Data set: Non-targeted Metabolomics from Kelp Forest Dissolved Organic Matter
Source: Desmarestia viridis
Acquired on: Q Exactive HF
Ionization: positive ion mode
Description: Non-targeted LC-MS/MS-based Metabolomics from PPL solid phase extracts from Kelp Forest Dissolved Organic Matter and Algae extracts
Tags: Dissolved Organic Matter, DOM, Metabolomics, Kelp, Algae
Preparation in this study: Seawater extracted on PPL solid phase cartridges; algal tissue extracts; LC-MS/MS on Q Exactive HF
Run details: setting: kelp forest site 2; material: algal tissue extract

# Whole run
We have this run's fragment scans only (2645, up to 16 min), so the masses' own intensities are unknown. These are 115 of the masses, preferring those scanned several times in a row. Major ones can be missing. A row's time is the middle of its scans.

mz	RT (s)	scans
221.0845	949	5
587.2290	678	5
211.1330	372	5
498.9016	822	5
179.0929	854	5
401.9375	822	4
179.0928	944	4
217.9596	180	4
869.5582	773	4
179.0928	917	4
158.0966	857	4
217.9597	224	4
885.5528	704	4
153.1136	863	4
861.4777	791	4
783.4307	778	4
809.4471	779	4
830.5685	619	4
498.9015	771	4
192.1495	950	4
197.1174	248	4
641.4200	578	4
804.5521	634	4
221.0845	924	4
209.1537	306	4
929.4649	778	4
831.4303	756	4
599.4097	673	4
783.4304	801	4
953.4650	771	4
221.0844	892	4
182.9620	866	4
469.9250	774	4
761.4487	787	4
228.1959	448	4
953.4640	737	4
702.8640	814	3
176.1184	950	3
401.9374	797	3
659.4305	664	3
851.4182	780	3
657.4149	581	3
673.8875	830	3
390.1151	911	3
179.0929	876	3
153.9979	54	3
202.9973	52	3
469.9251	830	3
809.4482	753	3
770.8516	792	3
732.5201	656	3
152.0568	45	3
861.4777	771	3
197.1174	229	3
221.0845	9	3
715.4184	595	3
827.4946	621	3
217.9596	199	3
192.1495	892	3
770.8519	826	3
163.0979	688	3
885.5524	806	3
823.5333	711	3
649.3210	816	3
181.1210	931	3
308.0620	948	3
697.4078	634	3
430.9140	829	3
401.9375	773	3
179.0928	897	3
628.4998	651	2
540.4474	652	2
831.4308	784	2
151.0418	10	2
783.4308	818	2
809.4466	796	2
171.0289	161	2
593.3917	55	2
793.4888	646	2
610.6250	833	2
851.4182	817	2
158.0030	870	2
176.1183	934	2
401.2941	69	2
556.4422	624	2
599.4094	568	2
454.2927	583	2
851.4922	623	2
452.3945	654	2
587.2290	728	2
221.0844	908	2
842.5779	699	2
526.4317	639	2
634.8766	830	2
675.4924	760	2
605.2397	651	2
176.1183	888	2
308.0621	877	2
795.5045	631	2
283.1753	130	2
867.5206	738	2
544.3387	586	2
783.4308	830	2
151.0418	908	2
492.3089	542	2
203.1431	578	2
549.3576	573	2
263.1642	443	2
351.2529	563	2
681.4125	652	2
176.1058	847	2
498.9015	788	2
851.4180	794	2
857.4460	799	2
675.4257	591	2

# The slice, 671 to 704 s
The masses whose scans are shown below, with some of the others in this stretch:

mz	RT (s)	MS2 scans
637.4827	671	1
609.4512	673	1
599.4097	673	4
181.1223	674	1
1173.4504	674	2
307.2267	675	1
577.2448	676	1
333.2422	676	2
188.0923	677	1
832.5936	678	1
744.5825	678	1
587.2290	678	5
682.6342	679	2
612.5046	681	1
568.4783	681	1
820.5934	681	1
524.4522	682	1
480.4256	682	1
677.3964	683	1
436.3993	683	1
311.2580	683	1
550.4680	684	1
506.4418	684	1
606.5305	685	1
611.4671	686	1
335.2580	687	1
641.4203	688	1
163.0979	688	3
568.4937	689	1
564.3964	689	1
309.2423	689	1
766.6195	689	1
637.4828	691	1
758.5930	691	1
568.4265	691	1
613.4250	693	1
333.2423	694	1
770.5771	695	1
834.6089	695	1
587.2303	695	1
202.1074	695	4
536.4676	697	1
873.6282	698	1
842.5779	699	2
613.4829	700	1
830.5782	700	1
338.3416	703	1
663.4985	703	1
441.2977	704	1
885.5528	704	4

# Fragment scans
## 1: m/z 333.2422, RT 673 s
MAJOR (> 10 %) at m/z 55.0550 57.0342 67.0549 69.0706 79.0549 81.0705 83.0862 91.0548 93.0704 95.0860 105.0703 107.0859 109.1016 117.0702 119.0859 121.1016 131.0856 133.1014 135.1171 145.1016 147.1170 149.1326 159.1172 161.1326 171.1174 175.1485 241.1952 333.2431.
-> Ion formula C21H33O3+; adduct and structure open. Possibly formed in the source.
Assigned peaks:
  m/z 333.2431 C21H33O3+ precursor
  m/z 241.1952 C18H25+ loss of C3H8O3
  m/z 175.1485 C13H19+ loss of C8H14O3
  m/z 171.1174 C13H15+ loss of C8H18O3
  m/z 161.1326 C12H17+ loss of C9H16O3
  m/z 159.1172 C12H15+ loss of C9H18O3
  m/z 149.1326 C11H17+ loss of C10H16O3
  m/z 147.1170 C11H15+ loss of C10H18O3
  m/z 145.1016 C11H13+ loss of C10H20O3
  m/z 135.1171 C10H15+ loss of C11H18O3
  m/z 133.1014 C10H13+
  m/z 131.0856 C10H11+
  m/z 121.1016 C9H13+
  m/z 119.0859 C9H11+
  m/z 117.0702 C9H9+
  m/z 109.1016 C8H13+
  m/z 107.0859 C8H11+
  m/z 105.0703 C8H9+
  m/z 95.0860 C7H11+
  m/z 93.0704 C7H9+
  m/z 91.0548 C7H7+
  m/z 83.0862 C6H11+
  m/z 81.0705 C6H9+
  m/z 79.0549 C6H7+
  m/z 69.0706 C5H9+
  m/z 67.0549 C5H7+
  m/z 57.0342 C3H5O+
  m/z 55.0550 C4H7+

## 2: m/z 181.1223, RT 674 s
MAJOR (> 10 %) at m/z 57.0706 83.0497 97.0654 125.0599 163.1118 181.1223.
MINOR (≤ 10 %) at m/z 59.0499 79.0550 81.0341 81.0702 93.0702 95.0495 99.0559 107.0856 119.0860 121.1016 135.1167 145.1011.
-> C11H17O2+; most likely C11H16O2 as [M+H]+. No structure assigned.
Possible structures for C11H16O2 [M+H]+ (probability):
  6% 3-methyl-1-(7-oxabicyclo[2.2.1]heptan-2-yl)but-2-en-1-one, CC(C)=CC(=O)C1CC2CCC1O2
  6% 2,2-dimethyl-5,6,7,8-tetrahydro-3H-chromen-4-one, CC1(C)CC(=O)C2=C(CCCC2)O1
  3% CC(C)=CC(=O)CC1CCCC1=O (in silico)
  85% other
Assigned peaks:
  m/z 181.1223 C11H17O2+ precursor
  m/z 163.1118 C11H15O+ loss of H2O
  m/z 145.1011 C11H13+ loss of 2 H2O
  m/z 125.0599 C7H9O2+ loss of C4H8
  m/z 121.1016 C9H13+ loss of C2H4O2
  m/z 107.0856 C8H11+ loss of C3H6O2
  m/z 97.0654 C6H9O+ loss of C5H8O
  m/z 95.0495 C6H7O+ loss of C5H10O
  m/z 83.0497 C5H7O+ loss of C6H10O
  m/z 57.0706 C4H9+ loss of C7H8O2

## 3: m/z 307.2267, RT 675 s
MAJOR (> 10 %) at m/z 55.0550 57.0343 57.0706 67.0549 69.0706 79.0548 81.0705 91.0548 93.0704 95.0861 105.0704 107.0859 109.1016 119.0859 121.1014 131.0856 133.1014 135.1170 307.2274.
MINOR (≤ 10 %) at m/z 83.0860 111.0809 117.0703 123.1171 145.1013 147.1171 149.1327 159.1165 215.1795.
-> Ion formula C19H31O3+; adduct and structure open. Possibly formed in the source.
Assigned peaks:
  m/z 307.2274 C19H31O3+ precursor
  m/z 215.1795 C16H23+ loss of C3H8O3
  m/z 159.1165 C12H15+ loss of C7H16O3
  m/z 149.1327 C11H17+ loss of C8H14O3
  m/z 147.1171 C11H15+ loss of C8H16O3
  m/z 145.1013 C11H13+ loss of C8H18O3
  m/z 135.1170 C10H15+ loss of C9H16O3
  m/z 133.1014 C10H13+ loss of C9H18O3
  m/z 131.0856 C10H11+ loss of C9H20O3
  m/z 123.1171 C9H15+ loss of C10H16O3
  m/z 121.1014 C9H13+ loss of C10H18O3
  m/z 119.0859 C9H11+ loss of C10H20O3
  m/z 117.0703 C9H9+ loss of C10H22O3
  m/z 111.0809 C7H11O+ loss of C12H20O2
  m/z 109.1016 C8H13+ loss of C11H18O3
  m/z 107.0859 C8H11+
  m/z 105.0704 C8H9+
  m/z 95.0861 C7H11+
  m/z 93.0704 C7H9+
  m/z 91.0548 C7H7+
  m/z 83.0860 C6H11+
  m/z 81.0705 C6H9+
  m/z 79.0548 C6H7+
  m/z 69.0706 C5H9+
  m/z 67.0549 C5H7+
  m/z 57.0706 C4H9+
  m/z 57.0343 C3H5O+
  m/z 55.0550 C4H7+

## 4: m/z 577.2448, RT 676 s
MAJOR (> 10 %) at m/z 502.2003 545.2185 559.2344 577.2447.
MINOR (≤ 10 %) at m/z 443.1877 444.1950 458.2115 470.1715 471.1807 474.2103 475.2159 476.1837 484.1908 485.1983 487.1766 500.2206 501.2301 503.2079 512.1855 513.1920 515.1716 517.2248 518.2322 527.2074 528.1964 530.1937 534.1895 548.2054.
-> Losses from the precursor: C2H4O2 to 517.2248. Formula candidates: C33H37O9+, score 0.20. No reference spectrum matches.

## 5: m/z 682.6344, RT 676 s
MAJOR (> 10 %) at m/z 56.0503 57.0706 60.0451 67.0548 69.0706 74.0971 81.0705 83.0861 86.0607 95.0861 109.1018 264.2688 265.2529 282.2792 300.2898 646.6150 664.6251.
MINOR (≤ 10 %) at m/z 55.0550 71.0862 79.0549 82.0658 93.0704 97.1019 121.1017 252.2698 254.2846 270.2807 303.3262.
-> Tentatively the lipid Cer 42:1;O4 (C42H83NO5, [M+H]+).
Assigned peaks:
  m/z 664.6251 C42H82NO4+ loss of H2O
  m/z 646.6150 C42H80NO3+ loss of 2 H2O
  m/z 282.2792 C18H36NO+
  m/z 270.2807 C17H36NO+
  m/z 265.2529 C18H33O+
  m/z 264.2688 C18H34N+
  m/z 254.2846 C17H36N+
  m/z 252.2698 C17H34N+
  m/z 121.1017 C9H13+
  m/z 109.1018 C8H13+
  m/z 97.1019 C7H13+
  m/z 95.0861 C7H11+
  m/z 93.0704 C7H9+
  m/z 86.0607 C4H8NO+
  m/z 83.0861 C6H11+
  m/z 82.0658 C5H8N+
  m/z 81.0705 C6H9+
  m/z 79.0549 C6H7+
  m/z 74.0971 C4H12N+
  m/z 71.0862 C5H11+
  m/z 69.0706 C5H9+
  m/z 67.0548 C5H7+
  m/z 60.0451 C2H6NO+
  m/z 57.0706 C4H9+
  m/z 56.0503 C3H6N+
  m/z 55.0550 C4H7+

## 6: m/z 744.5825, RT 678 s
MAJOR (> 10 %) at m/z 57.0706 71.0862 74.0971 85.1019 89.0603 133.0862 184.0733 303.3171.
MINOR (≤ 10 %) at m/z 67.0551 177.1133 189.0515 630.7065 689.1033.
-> Ion formula C38H82NO12+; adduct and structure open.
Assigned peaks:
  m/z 177.1133 C8H17O4+
  m/z 133.0862 C6H13O3+
  m/z 89.0603 C4H9O2+
  m/z 85.1019 C6H13+
  m/z 71.0862 C5H11+
  m/z 67.0551 C5H7+
  m/z 57.0706 C4H9+

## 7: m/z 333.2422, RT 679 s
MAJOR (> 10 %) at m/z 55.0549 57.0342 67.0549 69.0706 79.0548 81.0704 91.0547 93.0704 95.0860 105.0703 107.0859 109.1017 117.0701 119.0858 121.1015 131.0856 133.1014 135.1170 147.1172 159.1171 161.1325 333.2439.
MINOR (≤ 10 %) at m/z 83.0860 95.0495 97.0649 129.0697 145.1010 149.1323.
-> Ion formula C21H33O3+; adduct and structure open.
Assigned peaks:
  m/z 333.2439 C21H33O3+ precursor
  m/z 161.1325 C12H17+ loss of C9H16O3
  m/z 159.1171 C12H15+ loss of C9H18O3
  m/z 149.1323 C11H17+ loss of C10H16O3
  m/z 147.1172 C11H15+ loss of C10H18O3
  m/z 145.1010 C11H13+ loss of C10H20O3
  m/z 135.1170 C10H15+ loss of C11H18O3
  m/z 133.1014 C10H13+
  m/z 131.0856 C10H11+
  m/z 129.0697 C10H9+
  m/z 121.1015 C9H13+
  m/z 119.0858 C9H11+
  m/z 117.0701 C9H9+
  m/z 109.1017 C8H13+
  m/z 107.0859 C8H11+
  m/z 105.0703 C8H9+
  m/z 97.0649 C6H9O+
  m/z 95.0860 C7H11+
  m/z 95.0495 C6H7O+
  m/z 93.0704 C7H9+
  m/z 91.0547 C7H7+
  m/z 83.0860 C6H11+
  m/z 81.0704 C6H9+
  m/z 79.0548 C6H7+
  m/z 69.0706 C5H9+
  m/z 67.0549 C5H7+
  m/z 57.0342 C3H5O+
  m/z 55.0549 C4H7+

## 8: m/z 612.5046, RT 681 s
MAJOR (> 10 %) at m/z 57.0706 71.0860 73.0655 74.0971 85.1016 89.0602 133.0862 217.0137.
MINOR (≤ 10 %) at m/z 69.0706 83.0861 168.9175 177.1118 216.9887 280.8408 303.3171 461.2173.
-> Ion formula C32H70NO9+; adduct and structure open.
Assigned peaks:
  m/z 85.1016 C6H13+
  m/z 83.0861 C6H11+
  m/z 73.0655 C4H9O+
  m/z 71.0860 C5H11+
  m/z 69.0706 C5H9+
  m/z 57.0706 C4H9+

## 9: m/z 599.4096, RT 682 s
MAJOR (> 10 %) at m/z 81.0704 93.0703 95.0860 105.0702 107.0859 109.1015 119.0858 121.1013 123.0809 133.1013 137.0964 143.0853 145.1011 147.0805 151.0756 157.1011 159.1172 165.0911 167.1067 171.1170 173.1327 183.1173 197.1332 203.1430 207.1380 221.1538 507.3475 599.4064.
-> Ion formula C40H55O4+; adduct and structure open.
Assigned peaks:
  m/z 599.4064 C40H55O4+ precursor
  m/z 507.3475 C33H47O4+ loss of C7H8
  m/z 221.1538 C14H21O2+
  m/z 207.1380 C13H19O2+
  m/z 203.1430 C14H19O+
  m/z 197.1332 C15H17+
  m/z 183.1173 C14H15+
  m/z 173.1327 C13H17+
  m/z 171.1170 C13H15+
  m/z 167.1067 C10H15O2+
  m/z 165.0911 C10H13O2+
  m/z 159.1172 C12H15+
  m/z 157.1011 C12H13+
  m/z 151.0756 C9H11O2+
  m/z 147.0805 C10H11O+
  m/z 145.1011 C11H13+
  m/z 143.0853 C11H11+
  m/z 137.0964 C9H13O+
  m/z 133.1013 C10H13+
  m/z 123.0809 C8H11O+
  m/z 121.1013 C9H13+
  m/z 119.0858 C9H11+
  m/z 109.1015 C8H13+
  m/z 107.0859 C8H11+
  m/z 105.0702 C8H9+
  m/z 95.0860 C7H11+
  m/z 93.0703 C7H9+
  m/z 81.0704 C6H9+

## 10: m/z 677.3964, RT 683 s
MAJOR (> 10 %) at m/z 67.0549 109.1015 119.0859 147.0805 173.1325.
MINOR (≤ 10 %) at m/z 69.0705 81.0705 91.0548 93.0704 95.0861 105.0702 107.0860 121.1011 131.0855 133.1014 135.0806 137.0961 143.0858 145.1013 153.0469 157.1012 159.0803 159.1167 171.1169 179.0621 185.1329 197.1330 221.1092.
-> Small ions: 145.1013 C11H13+, 143.0858 C11H11+, 135.0806 C9H11O+, 133.1014 C10H13+, 119.0859 C9H11+, 109.1015 C8H13+, 81.0705 C6H9+, 67.0549 C5H7+. No formula scored well. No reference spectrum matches.

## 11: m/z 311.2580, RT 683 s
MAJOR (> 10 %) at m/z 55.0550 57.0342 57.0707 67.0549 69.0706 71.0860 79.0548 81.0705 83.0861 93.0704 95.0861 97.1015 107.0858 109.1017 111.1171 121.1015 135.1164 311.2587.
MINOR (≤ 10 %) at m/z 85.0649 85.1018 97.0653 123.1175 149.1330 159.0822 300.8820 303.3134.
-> Ion formula C19H35O3+; adduct and structure open.
Assigned peaks:
  m/z 311.2587 C19H35O3+ precursor
  m/z 149.1330 C11H17+ loss of C8H18O3
  m/z 135.1164 C10H15+ loss of C9H20O3
  m/z 123.1175 C9H15+ loss of C10H20O3
  m/z 121.1015 C9H13+ loss of C10H22O3
  m/z 111.1171 C8H15+
  m/z 109.1017 C8H13+
  m/z 107.0858 C8H11+
  m/z 97.1015 C7H13+
  m/z 97.0653 C6H9O+
  m/z 95.0861 C7H11+
  m/z 93.0704 C7H9+
  m/z 85.1018 C6H13+
  m/z 85.0649 C5H9O+
  m/z 83.0861 C6H11+
  m/z 81.0705 C6H9+
  m/z 79.0548 C6H7+
  m/z 71.0860 C5H11+
  m/z 69.0706 C5H9+
  m/z 67.0549 C5H7+
  m/z 57.0707 C4H9+
  m/z 57.0342 C3H5O+
  m/z 55.0550 C4H7+

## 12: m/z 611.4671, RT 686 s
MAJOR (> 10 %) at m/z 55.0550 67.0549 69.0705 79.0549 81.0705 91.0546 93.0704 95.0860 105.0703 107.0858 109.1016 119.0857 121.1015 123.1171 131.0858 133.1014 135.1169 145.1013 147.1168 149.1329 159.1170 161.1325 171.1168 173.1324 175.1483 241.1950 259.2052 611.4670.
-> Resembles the [M+H]+ spectrum of DG 36:6 (m/z 613.4827); the precursor differs by -H2. That gives C39H62O5 ([M+H]+). Most simply two fewer hydrogens (one more ring or double bond), position undetermined.
Assigned peaks:
  m/z 611.4670 C39H63O5+ precursor
  m/z 175.1483 C13H19+
  m/z 173.1324 C13H17+
  m/z 171.1168 C13H15+
  m/z 161.1325 C12H17+
  m/z 159.1170 C12H15+
  m/z 149.1329 C11H17+
  m/z 147.1168 C11H15+
  m/z 145.1013 C11H13+
  m/z 135.1169 C10H15+
  m/z 133.1014 C10H13+
  m/z 131.0858 C10H11+
  m/z 123.1171 C9H15+
  m/z 121.1015 C9H13+
  m/z 119.0857 C9H11+
  m/z 109.1016 C8H13+
  m/z 107.0858 C8H11+
  m/z 105.0703 C8H9+
  m/z 95.0860 C7H11+
  m/z 93.0704 C7H9+
  m/z 91.0546 C7H7+
  m/z 81.0705 C6H9+
  m/z 79.0549 C6H7+
  m/z 69.0705 C5H9+
  m/z 67.0549 C5H7+
  m/z 55.0550 C4H7+

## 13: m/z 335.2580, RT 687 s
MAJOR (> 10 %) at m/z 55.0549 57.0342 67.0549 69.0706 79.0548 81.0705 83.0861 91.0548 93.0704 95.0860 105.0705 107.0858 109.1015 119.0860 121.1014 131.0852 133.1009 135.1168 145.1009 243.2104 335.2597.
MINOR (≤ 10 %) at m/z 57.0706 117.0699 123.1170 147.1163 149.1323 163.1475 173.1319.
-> Ion formula C21H35O3+; adduct and structure open.
Assigned peaks:
  m/z 335.2597 C21H35O3+ precursor
  m/z 149.1323 C11H17+ loss of C10H18O3
  m/z 145.1009 C11H13+ loss of C10H22O3
  m/z 135.1168 C10H15+
  m/z 133.1009 C10H13+
  m/z 131.0852 C10H11+
  m/z 123.1170 C9H15+
  m/z 121.1014 C9H13+
  m/z 119.0860 C9H11+
  m/z 117.0699 C9H9+
  m/z 109.1015 C8H13+
  m/z 107.0858 C8H11+
  m/z 105.0705 C8H9+
  m/z 95.0860 C7H11+
  m/z 93.0704 C7H9+
  m/z 91.0548 C7H7+
  m/z 83.0861 C6H11+
  m/z 81.0705 C6H9+
  m/z 79.0548 C6H7+
  m/z 69.0706 C5H9+
  m/z 67.0549 C5H7+
  m/z 57.0706 C4H9+
  m/z 57.0342 C3H5O+
  m/z 55.0549 C4H7+

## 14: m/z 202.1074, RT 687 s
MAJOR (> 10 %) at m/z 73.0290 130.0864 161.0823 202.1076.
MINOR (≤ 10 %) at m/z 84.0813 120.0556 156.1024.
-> Ion formula C9H16NO4+; adduct and structure open.
Assigned peaks:
  m/z 202.1076 C9H16NO4+ precursor
  m/z 161.0823 C7H13O4+ loss of C2H3N
  m/z 130.0864 C6H12NO2+ loss of C3H4O2
  m/z 73.0290 C3H5O2+ loss of C6H11NO2

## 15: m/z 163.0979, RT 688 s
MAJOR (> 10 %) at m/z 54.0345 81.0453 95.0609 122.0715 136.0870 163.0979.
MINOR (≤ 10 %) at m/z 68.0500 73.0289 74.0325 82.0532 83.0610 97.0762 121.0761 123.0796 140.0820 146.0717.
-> Ion formula C8H11N4+; adduct and structure open.
Assigned peaks:
  m/z 163.0979 C8H11N4+ precursor
  m/z 136.0870 C7H10N3+ loss of HCN
  m/z 122.0715 C6H8N3+ loss of C2H3N
  m/z 95.0609 C5H7N2+ loss of C3H4N2
  m/z 81.0453 C4H5N2+ loss of C4H6N2
  m/z 54.0345 C3H4N+ loss of C5H7N3

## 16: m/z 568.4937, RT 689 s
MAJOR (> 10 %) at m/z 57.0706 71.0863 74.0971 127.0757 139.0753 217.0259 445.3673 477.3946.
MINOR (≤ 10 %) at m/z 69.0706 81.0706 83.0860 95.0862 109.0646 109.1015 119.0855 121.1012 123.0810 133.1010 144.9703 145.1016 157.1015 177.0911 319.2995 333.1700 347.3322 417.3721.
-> Small ions: 157.1015 C12H13+, 127.0757 C7H11O2+, 119.0855 C9H11+, 95.0862 C7H11+, 83.0860 C6H11+, 81.0706 C6H9+, 74.0971 C4H12N+, 57.0706 C4H9+. No formula scored well. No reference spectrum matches.

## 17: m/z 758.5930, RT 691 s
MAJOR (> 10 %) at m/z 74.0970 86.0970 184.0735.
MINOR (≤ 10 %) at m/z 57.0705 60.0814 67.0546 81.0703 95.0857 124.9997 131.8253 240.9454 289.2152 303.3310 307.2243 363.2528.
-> Small ions: 86.0970 C5H12N+, 74.0970 C4H12N+, 60.0814 C3H10N+, 57.0705 C4H9+. No formula scored well. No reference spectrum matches.

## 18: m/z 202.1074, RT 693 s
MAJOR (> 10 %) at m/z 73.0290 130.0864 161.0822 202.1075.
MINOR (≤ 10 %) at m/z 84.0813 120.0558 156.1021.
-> Ion formula C9H16NO4+; adduct and structure open.
Assigned peaks:
  m/z 202.1075 C9H16NO4+ precursor
  m/z 161.0822 C7H13O4+ loss of C2H3N
  m/z 130.0864 C6H12NO2+ loss of C3H4O2
  m/z 73.0290 C3H5O2+ loss of C6H11NO2

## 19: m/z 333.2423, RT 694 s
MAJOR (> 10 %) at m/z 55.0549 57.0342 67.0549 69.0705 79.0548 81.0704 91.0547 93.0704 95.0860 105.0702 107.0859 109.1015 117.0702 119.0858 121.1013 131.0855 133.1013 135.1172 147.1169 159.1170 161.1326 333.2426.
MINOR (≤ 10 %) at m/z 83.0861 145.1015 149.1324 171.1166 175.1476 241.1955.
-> Ion formula C21H33O3+; adduct and structure open.
Assigned peaks:
  m/z 333.2426 C21H33O3+ precursor
  m/z 241.1955 C18H25+ loss of C3H8O3
  m/z 171.1166 C13H15+ loss of C8H18O3
  m/z 161.1326 C12H17+ loss of C9H16O3
  m/z 159.1170 C12H15+ loss of C9H18O3
  m/z 149.1324 C11H17+ loss of C10H16O3
  m/z 147.1169 C11H15+ loss of C10H18O3
  m/z 145.1015 C11H13+ loss of C10H20O3
  m/z 135.1172 C10H15+ loss of C11H18O3
  m/z 133.1013 C10H13+
  m/z 131.0855 C10H11+
  m/z 121.1013 C9H13+
  m/z 119.0858 C9H11+
  m/z 117.0702 C9H9+
  m/z 109.1015 C8H13+
  m/z 107.0859 C8H11+
  m/z 105.0702 C8H9+
  m/z 95.0860 C7H11+
  m/z 93.0704 C7H9+
  m/z 91.0547 C7H7+
  m/z 83.0861 C6H11+
  m/z 81.0704 C6H9+
  m/z 79.0548 C6H7+
  m/z 69.0705 C5H9+
  m/z 67.0549 C5H7+
  m/z 57.0342 C3H5O+
  m/z 55.0549 C4H7+

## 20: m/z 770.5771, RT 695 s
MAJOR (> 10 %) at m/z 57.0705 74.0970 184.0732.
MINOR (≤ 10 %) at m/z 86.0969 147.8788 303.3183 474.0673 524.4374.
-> Small ions: 74.0970 C4H12N+, 57.0705 C4H9+. No formula scored well. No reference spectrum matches.

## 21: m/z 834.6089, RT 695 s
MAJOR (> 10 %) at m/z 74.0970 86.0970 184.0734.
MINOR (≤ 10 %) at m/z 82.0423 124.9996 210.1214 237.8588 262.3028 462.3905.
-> Small ions: 86.0970 C5H12N+, 74.0970 C4H12N+. No formula scored well. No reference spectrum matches.

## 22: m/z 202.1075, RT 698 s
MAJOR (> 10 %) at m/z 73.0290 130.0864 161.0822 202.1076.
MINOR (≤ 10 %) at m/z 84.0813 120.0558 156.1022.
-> Ion formula C9H16NO4+; adduct and structure open. Class: Carboxylic acids and derivatives.
Assigned peaks:
  m/z 202.1076 C9H16NO4+ precursor
  m/z 161.0822 C7H13O4+ loss of C2H3N
  m/z 130.0864 C6H12NO2+ loss of C3H4O2
  m/z 73.0290 C3H5O2+ loss of C6H11NO2

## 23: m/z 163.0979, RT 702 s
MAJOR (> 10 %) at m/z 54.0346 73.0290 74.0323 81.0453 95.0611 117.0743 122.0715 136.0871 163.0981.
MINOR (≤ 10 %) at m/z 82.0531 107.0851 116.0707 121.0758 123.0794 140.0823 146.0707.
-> Ion formula C8H11N4+; adduct and structure open.
Assigned peaks:
  m/z 163.0981 C8H11N4+ precursor
  m/z 136.0871 C7H10N3+ loss of HCN
  m/z 122.0715 C6H8N3+ loss of C2H3N
  m/z 95.0611 C5H7N2+ loss of C3H4N2
  m/z 81.0453 C4H5N2+ loss of C4H6N2
  m/z 54.0346 C3H4N+ loss of C5H7N3

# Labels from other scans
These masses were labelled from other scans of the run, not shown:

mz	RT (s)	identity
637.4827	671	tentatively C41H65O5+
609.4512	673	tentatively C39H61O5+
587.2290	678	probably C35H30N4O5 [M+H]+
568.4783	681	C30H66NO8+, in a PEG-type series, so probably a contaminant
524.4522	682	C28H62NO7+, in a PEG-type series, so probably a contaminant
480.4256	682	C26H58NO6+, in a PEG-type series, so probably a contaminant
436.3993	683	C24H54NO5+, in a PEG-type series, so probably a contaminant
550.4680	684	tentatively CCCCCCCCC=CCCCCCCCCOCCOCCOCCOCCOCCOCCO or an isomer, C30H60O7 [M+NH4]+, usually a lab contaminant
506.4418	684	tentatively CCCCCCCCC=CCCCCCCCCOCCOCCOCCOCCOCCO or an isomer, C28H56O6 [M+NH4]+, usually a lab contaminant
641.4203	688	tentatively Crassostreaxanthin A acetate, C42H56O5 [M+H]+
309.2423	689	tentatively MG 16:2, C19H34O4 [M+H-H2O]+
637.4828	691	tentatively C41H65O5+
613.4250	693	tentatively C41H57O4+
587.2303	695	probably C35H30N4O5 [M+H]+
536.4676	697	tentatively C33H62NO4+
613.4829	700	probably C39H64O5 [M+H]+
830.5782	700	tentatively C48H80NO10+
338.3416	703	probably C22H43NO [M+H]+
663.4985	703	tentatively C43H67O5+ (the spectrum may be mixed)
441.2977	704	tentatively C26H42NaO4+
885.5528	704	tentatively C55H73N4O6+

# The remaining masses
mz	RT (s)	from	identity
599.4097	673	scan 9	C40H55O4+
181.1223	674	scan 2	probably C11H16O2 [M+H]+
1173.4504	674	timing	probably [2M+H]+ of the molecule that gives 587.2290 (C35H30N4O5)
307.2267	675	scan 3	C19H31O3+
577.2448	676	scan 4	no label
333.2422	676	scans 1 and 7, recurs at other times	C21H33O3+ (perhaps background, or a peak's tail)
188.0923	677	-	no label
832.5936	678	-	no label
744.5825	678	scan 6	C38H82NO12+
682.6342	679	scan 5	tentatively Cer 42:1;O4, C42H83NO5 [M+H]+
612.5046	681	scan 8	C32H70NO9+, in a PEG-type series, so probably a contaminant
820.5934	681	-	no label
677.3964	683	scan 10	no label
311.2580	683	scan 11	C19H35O3+
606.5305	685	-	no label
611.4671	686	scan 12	probably C39H62O5 [M+H]+
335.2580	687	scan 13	C21H35O3+
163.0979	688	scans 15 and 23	C8H11N4+
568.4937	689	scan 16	no label
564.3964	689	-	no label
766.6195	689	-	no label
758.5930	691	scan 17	no label
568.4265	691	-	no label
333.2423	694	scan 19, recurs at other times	C21H33O3+ (perhaps background, or a peak's tail)
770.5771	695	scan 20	no label
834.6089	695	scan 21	no label
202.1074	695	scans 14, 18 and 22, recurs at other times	C9H16NO4+ (perhaps background, or a peak's tail)
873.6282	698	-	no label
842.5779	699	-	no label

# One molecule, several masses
- At 678 s, 2 masses probably come from one molecule, C35H30N4O5: 587.2290 [M+H]+ and 1173.4504 [2M+H]+.